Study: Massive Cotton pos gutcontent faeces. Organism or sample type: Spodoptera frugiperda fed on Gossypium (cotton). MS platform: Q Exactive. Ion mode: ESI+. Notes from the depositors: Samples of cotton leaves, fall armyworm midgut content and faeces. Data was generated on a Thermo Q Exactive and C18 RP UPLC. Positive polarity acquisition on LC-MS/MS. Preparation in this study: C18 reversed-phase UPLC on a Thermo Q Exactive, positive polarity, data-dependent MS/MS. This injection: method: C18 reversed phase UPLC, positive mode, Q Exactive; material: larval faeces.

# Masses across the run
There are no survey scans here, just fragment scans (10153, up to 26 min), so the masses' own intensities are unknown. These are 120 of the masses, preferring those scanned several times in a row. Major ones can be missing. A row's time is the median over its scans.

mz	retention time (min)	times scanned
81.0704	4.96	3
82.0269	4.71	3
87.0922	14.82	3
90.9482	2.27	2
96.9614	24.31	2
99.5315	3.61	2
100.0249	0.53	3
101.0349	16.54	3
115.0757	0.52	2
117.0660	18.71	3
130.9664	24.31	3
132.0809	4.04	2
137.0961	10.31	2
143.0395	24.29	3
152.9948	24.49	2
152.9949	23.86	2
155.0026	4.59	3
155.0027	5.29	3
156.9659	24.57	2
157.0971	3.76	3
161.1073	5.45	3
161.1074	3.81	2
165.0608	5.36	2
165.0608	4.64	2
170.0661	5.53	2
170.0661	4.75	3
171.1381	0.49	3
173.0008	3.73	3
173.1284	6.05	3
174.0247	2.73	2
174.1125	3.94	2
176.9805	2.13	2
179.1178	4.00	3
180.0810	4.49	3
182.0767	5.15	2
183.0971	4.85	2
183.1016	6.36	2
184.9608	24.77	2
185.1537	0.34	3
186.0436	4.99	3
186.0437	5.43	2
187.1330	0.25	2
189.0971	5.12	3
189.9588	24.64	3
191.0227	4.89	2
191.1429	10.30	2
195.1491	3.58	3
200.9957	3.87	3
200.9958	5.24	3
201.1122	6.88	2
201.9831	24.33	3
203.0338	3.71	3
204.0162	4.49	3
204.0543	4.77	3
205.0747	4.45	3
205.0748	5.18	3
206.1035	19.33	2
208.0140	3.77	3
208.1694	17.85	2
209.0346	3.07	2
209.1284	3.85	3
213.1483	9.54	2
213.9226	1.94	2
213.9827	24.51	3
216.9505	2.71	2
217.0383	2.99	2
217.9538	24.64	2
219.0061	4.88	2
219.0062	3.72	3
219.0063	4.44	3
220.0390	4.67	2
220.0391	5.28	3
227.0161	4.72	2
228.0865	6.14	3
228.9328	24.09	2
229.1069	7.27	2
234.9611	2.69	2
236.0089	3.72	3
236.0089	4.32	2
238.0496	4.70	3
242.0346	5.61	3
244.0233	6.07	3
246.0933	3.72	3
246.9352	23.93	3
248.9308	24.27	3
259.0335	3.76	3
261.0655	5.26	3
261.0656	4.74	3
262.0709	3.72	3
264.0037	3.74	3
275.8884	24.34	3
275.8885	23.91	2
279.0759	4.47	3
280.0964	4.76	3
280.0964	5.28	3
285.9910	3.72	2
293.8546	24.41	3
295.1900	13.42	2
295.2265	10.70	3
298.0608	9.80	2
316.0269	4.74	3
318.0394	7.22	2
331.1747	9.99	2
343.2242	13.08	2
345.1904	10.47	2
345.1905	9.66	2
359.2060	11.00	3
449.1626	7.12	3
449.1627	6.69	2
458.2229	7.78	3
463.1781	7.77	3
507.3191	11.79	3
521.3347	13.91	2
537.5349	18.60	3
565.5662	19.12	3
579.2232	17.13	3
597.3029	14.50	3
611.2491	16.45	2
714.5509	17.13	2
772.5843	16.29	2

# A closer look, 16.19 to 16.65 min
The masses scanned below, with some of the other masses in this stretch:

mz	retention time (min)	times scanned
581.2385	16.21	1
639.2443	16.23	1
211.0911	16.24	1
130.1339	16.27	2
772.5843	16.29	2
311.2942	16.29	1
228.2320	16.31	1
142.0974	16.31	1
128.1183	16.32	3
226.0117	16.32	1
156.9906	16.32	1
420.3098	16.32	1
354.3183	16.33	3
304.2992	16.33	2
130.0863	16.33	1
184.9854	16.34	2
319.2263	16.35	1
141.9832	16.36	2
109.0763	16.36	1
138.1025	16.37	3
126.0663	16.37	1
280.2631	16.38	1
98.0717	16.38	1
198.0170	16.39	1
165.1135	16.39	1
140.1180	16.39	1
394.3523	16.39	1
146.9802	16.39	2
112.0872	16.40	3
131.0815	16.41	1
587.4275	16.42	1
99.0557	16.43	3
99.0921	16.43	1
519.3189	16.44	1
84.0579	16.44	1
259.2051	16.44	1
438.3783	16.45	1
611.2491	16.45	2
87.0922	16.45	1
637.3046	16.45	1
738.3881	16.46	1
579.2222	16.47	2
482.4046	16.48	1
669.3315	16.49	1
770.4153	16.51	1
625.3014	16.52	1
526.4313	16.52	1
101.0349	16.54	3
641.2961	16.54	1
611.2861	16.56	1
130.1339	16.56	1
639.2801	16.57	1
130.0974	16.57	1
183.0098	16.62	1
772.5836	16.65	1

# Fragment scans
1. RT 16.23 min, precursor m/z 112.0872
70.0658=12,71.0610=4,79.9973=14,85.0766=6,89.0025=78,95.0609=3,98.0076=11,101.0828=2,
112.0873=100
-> Likely formula C5H9N3 ([M+H]+, ion C5H10N3+).

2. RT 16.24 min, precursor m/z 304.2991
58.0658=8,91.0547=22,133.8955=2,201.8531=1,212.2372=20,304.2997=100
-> [M]+ of C21H38N: Benzododecinium, CCCCCCCCCCCC[N+](C)(C)Cc1ccccc1, or an isomer much like it. Class: Benzene and substituted derivatives.
Peak formulas, by exact mass: 304.2997: C21H38N+ precursor; 212.2372: C14H30N+ (C7H8 lost); 91.0547: C7H7+; 58.0658: C3H8N+

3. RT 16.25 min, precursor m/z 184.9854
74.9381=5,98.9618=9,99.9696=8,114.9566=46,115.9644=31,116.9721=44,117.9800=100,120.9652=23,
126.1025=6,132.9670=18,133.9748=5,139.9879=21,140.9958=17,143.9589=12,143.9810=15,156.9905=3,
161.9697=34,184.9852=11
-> Reads as inorganic or metal-containing ion.

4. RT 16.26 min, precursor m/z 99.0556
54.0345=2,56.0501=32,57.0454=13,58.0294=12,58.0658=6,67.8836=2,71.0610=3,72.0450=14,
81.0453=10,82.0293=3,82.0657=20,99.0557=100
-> The ion is C4H7N2O+.
Peak formulas, by exact mass: 99.0557: C4H7N2O+ precursor; 82.0293: C4H4NO+ (NH3 lost); 81.0453: C4H5N2+ (H2O lost); 72.0450: C3H6NO+ (HCN lost); 71.0610: C3H7N2+ (CO lost); 58.0294: C2H4NO+ (C2H3N lost); 57.0454: C2H5N2+ (C2H2O lost); 56.0501: C3H6N+ (HNCO lost); 54.0345: C3H4N+ (CH3NO lost)

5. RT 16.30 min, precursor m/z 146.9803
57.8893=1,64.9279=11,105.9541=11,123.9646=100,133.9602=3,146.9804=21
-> Reads as magnesium adduct ion (MgC2H4N2O2Cl+).

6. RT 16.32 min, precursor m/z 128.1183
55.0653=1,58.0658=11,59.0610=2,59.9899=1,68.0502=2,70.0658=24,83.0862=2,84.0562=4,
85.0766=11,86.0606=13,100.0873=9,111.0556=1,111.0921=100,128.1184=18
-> The ion is C6H14N3+.
Candidates for C6H13N3 [M+H]+, with the chance of each: 12% (2-methyl-1,4,5,6-tetrahydropyrimidin-6-yl)methanamine, CC1=NCCC(CN)N1; 6% 3-(3-aminopropylamino)propanenitrile, N#CCCNCCCN; 82% not listed
Peak formulas, by exact mass: 128.1184: C6H14N3+ precursor; 111.0921: C6H11N2+ (NH3 lost); 100.0873: C4H10N3+ (C2H4 lost); 85.0766: C4H9N2+ (C2H5N lost); 70.0658: C4H8N+ (C2H6N2 lost); 58.0658: C3H8N+ (C3H6N2 lost)

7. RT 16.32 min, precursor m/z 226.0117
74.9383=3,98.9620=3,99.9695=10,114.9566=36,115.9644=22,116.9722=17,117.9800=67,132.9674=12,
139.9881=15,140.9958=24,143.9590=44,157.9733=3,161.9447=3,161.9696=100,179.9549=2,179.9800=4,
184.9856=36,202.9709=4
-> Reads as inorganic or metal-containing ion.

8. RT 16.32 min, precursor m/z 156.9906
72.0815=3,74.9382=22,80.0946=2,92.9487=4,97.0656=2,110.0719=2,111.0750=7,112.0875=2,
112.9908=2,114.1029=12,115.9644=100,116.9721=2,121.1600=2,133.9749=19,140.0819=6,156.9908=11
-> Reads as inorganic or metal-containing ion.

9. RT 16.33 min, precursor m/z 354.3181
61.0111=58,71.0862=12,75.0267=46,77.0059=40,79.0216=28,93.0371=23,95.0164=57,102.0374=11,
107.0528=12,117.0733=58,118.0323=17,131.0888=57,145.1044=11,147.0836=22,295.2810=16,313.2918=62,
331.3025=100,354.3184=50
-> Fragments with one fitting formula: 71.0862 C5H11+. No confident formula. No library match.

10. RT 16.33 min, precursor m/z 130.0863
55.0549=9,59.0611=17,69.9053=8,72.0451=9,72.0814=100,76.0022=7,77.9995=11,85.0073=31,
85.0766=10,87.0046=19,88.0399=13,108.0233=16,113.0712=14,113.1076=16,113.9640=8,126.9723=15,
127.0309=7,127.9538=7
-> Likely formula C6H11NO2 ([M+H]+, ion C6H12NO2+).

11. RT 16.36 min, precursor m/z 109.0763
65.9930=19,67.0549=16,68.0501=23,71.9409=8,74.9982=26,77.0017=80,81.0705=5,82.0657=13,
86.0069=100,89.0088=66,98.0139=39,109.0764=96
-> Tentative composition C6H9N2+. The call may need more than this one scan. Some main peaks are unassigned, so the spectrum may be mixed.

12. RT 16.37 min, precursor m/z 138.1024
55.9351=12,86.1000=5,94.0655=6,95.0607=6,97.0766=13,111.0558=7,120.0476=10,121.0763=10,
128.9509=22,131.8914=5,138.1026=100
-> The ion is C7H12N3+.

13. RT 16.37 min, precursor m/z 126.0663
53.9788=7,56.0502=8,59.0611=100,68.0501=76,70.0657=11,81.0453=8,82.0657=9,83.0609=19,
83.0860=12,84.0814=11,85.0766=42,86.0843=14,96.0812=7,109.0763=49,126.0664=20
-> Likely formula C5H7N3O ([M+H]+, ion C5H8N3O+).
Peak formulas, by exact mass: 126.0664: C5H8N3O+ precursor; 83.0609: C4H7N2+ (HNCO lost); 81.0453: C4H5N2+ (CH3NO lost); 70.0657: C4H8N+ (CN2O lost); 68.0501: C4H6N+ (CH2N2O lost); 59.0611: C2H7N2+ (C3HNO lost); 56.0502: C3H6N+ (C2H2N2O lost)

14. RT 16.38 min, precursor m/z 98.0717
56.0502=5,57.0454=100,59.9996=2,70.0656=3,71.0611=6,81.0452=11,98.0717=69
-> Neutral losses: NH3 to 81.0452. Fragments with one fitting formula: 81.0452 C4H5N2+, 71.0611 C3H7N2+, 57.0454 C2H5N2+. No confident formula. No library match.

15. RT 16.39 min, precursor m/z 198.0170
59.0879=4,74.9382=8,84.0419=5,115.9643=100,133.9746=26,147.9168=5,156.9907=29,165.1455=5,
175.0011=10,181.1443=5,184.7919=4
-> Reads as inorganic or metal-containing ion.

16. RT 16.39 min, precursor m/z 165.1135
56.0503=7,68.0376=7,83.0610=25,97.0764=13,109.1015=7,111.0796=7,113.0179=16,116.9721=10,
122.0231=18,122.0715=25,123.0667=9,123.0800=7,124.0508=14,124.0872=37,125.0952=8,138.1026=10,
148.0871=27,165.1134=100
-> The ion is C8H13N4+.
Peak formulas, by exact mass: 165.1134: C8H13N4+ precursor; 148.0871: C8H10N3+ (NH3 lost); 138.1026: C7H12N3+ (HCN lost); 124.0872: C6H10N3+ (C2H3N lost); 123.0800: C6H9N3+•; 123.0667: C5H7N4+ (C3H6 lost); 122.0715: C6H8N3+ (C2H5N lost); 97.0764: C5H9N2+ (C3H4N2 lost); 83.0610: C4H7N2+ (C4H6N2 lost); 56.0503: C3H6N+ (C5H7N3 lost)

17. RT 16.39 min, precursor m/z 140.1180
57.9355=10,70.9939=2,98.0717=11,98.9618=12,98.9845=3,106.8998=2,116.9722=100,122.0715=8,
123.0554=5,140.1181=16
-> Tentative composition C7H14N3+. Some main peaks are unassigned, so the spectrum may be mixed.

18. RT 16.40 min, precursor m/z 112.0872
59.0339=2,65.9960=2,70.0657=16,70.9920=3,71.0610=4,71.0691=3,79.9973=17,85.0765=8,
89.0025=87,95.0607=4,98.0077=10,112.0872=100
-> Likely formula C5H9N3 ([M+H]+, ion C5H10N3+).

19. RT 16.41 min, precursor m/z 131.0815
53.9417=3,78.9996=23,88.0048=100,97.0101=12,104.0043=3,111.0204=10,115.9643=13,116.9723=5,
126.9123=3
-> Tentative composition C5H11N2O2+. Another ion of the same compound would help confirm this. Some main peaks are unassigned, so the spectrum may be mixed.

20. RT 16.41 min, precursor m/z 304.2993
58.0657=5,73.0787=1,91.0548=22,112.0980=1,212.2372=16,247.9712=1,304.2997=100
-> [M]+ of C21H38N: Benzododecinium, CCCCCCCCCCCC[N+](C)(C)Cc1ccccc1, or an isomer much like it. Class: Benzene and substituted derivatives.
Peak formulas, by exact mass: 304.2997: C21H38N+ precursor; 212.2372: C14H30N+ (C7H8 lost); 91.0548: C7H7+; 58.0657: C3H8N+

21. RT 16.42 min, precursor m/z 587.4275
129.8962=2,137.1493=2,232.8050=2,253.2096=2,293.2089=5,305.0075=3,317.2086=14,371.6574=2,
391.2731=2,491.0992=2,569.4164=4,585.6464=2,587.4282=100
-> Tentative composition C34H60NaO6+.

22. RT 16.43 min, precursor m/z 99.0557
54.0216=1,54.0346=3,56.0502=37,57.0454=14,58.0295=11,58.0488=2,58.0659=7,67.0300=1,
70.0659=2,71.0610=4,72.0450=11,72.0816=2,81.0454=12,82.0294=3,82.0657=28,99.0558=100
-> Likely formula C4H6N2O ([M+H]+, ion C4H7N2O+).
Peak formulas, by exact mass: 99.0558: C4H7N2O+ precursor; 82.0294: C4H4NO+ (NH3 lost); 81.0454: C4H5N2+ (H2O lost); 72.0450: C3H6NO+ (HCN lost); 71.0610: C3H7N2+ (CO lost); 58.0295: C2H4NO+ (C2H3N lost); 57.0454: C2H5N2+ (C2H2O lost); 56.0502: C3H6N+ (HNCO lost); 54.0346: C3H4N+ (CH3NO lost)

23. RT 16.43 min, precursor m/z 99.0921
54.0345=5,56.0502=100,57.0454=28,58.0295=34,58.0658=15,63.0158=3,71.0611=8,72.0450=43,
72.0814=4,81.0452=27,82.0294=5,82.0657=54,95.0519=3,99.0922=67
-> The ion is C5H11N2+.
Peak formulas, by exact mass: 99.0922: C5H11N2+ precursor; 82.0657: C5H8N+ (NH3 lost); 71.0611: C3H7N2+ (C2H4 lost); 58.0658: C3H8N+ (C2H3N lost); 57.0454: C2H5N2+ (C3H6 lost); 56.0502: C3H6N+ (C2H5N lost); 54.0345: C3H4N+ (C2H7N lost)

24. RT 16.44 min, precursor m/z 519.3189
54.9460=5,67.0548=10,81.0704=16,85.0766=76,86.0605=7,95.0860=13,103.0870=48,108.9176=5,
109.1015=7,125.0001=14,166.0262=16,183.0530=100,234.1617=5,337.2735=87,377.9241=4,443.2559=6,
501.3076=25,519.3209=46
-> Tentative formulas, best first: C25H48N2O7P+, score 0.61; C30H44N2NaO4+, score 0.31. The first would be C25H47N2O7P as [M+H]+. If C25H48N2O7P+: fragments: 443.2559 C23H40O6P+, 337.2735 C21H37O3+, 183.0530 C4H12N2O4P+, 166.0262 C4H9NO4P+, 125.0001 C2H6O4P+, 109.1015 C8H13+, 103.0870 C4H11N2O+, 95.0860 C7H11+, 86.0605 C4H8NO+, 85.0766 C4H9N2+, 81.0704 C6H9+, 67.0548 C5H7+. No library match.

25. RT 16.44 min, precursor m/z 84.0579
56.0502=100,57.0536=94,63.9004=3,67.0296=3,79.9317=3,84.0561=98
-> Likely formula C3H5N3 ([M+H]+, ion C3H6N3+).

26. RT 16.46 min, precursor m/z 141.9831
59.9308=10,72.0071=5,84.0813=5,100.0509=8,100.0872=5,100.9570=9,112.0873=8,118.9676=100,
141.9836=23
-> No confident formula. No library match.

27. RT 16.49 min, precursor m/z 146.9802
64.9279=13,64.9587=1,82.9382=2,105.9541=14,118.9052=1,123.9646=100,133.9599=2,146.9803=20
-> Reads as magnesium adduct ion (MgC2H4N2O2Cl+).

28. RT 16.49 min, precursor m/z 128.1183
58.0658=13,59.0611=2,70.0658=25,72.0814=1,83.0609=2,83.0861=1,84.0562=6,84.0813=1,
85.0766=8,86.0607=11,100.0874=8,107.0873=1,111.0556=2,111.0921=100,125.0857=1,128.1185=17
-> The ion is C6H14N3+.
Candidates for C6H13N3 [M+H]+, with the chance of each: 12% (2-methyl-1,4,5,6-tetrahydropyrimidin-6-yl)methanamine, CC1=NCCC(CN)N1; 6% 3-(3-aminopropylamino)propanenitrile, N#CCCNCCCN; 82% not listed
Peak formulas, by exact mass: 128.1185: C6H14N3+ precursor; 111.0921: C6H11N2+ (NH3 lost); 100.0874: C4H10N3+ (C2H4 lost); 85.0766: C4H9N2+ (C2H5N lost); 84.0562: C3H6N3+ (C3H8 lost); 70.0658: C4H8N+ (C2H6N2 lost); 58.0658: C3H8N+ (C3H6N2 lost)

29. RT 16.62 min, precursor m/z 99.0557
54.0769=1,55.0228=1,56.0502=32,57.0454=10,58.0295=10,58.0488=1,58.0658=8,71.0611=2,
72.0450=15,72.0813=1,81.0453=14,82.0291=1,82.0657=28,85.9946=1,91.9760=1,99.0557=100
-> The ion is C4H7N2O+.
Peak formulas, by exact mass: 99.0557: C4H7N2O+ precursor; 82.0291: C4H4NO+ (NH3 lost); 81.0453: C4H5N2+ (H2O lost); 72.0450: C3H6NO+ (HCN lost); 71.0611: C3H7N2+ (CO lost); 58.0295: C2H4NO+ (C2H3N lost); 57.0454: C2H5N2+ (C2H2O lost); 56.0502: C3H6N+ (HNCO lost)

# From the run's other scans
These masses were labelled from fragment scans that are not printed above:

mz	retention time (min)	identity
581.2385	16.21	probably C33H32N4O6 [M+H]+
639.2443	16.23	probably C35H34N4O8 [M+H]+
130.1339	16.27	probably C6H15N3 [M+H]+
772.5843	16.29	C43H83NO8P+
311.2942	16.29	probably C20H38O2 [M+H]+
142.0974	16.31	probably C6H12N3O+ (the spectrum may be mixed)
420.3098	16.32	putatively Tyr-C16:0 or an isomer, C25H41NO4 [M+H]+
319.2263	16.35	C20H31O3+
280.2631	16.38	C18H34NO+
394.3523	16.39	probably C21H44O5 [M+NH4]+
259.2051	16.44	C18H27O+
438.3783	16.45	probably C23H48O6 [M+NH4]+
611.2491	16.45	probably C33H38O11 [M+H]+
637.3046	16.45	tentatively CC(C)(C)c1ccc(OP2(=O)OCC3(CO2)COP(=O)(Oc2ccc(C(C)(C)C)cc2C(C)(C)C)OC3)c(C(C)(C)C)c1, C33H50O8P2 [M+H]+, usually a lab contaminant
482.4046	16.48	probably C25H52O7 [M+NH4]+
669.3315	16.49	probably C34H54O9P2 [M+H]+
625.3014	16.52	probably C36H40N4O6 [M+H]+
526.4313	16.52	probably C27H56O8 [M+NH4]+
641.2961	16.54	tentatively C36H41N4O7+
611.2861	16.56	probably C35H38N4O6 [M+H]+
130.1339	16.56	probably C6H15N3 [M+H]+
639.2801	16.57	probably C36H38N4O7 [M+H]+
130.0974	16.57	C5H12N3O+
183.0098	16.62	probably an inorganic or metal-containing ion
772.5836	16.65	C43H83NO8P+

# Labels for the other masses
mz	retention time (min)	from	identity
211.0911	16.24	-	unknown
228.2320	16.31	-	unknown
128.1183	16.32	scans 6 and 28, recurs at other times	C6H14N3+ (perhaps background, or a peak's tail)
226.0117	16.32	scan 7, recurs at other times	probably an inorganic or metal-containing ion (perhaps background, or a peak's tail)
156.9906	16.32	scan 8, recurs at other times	probably an inorganic or metal-containing ion (perhaps background, or a peak's tail)
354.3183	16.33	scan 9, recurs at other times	unknown (perhaps background, or a peak's tail)
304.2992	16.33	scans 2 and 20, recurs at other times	Benzododecinium or an isomer, C21H38N [M]+, usually a lab contaminant (perhaps background, or a peak's tail)
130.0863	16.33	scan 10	probably C6H11NO2 [M+H]+
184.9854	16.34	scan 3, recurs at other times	probably an inorganic or metal-containing ion (perhaps background, or a peak's tail)
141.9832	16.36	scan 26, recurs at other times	unknown (perhaps background, or a peak's tail)
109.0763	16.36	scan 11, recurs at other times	tentatively C6H9N2+ (the spectrum may be mixed) (perhaps background, or a peak's tail)
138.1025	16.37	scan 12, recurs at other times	probably C7H12N3+ (perhaps background, or a peak's tail)
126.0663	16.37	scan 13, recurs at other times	probably C5H7N3O [M+H]+ (perhaps background, or a peak's tail)
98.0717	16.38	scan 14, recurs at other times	unknown (perhaps background, or a peak's tail)
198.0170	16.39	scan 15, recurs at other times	probably an inorganic or metal-containing ion (perhaps background, or a peak's tail)
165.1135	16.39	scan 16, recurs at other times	C8H13N4+ (perhaps background, or a peak's tail)
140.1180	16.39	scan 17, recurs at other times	tentatively C7H14N3+ (the spectrum may be mixed) (perhaps background, or a peak's tail)
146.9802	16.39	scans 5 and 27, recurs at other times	probably a magnesium adduct ion (perhaps background, or a peak's tail)
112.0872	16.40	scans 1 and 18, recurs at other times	probably C5H9N3 [M+H]+ (perhaps background, or a peak's tail)
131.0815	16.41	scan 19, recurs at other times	tentatively C5H11N2O2+ (the spectrum may be mixed) (perhaps background, or a peak's tail)
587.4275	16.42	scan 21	tentatively C34H60NaO6+
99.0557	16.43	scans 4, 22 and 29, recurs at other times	probably C4H6N2O [M+H]+ (perhaps background, or a peak's tail)
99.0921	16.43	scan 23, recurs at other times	C5H11N2+ (perhaps background, or a peak's tail)
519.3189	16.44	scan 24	unknown
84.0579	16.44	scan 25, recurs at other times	probably C3H5N3 [M+H]+ (perhaps background, or a peak's tail)
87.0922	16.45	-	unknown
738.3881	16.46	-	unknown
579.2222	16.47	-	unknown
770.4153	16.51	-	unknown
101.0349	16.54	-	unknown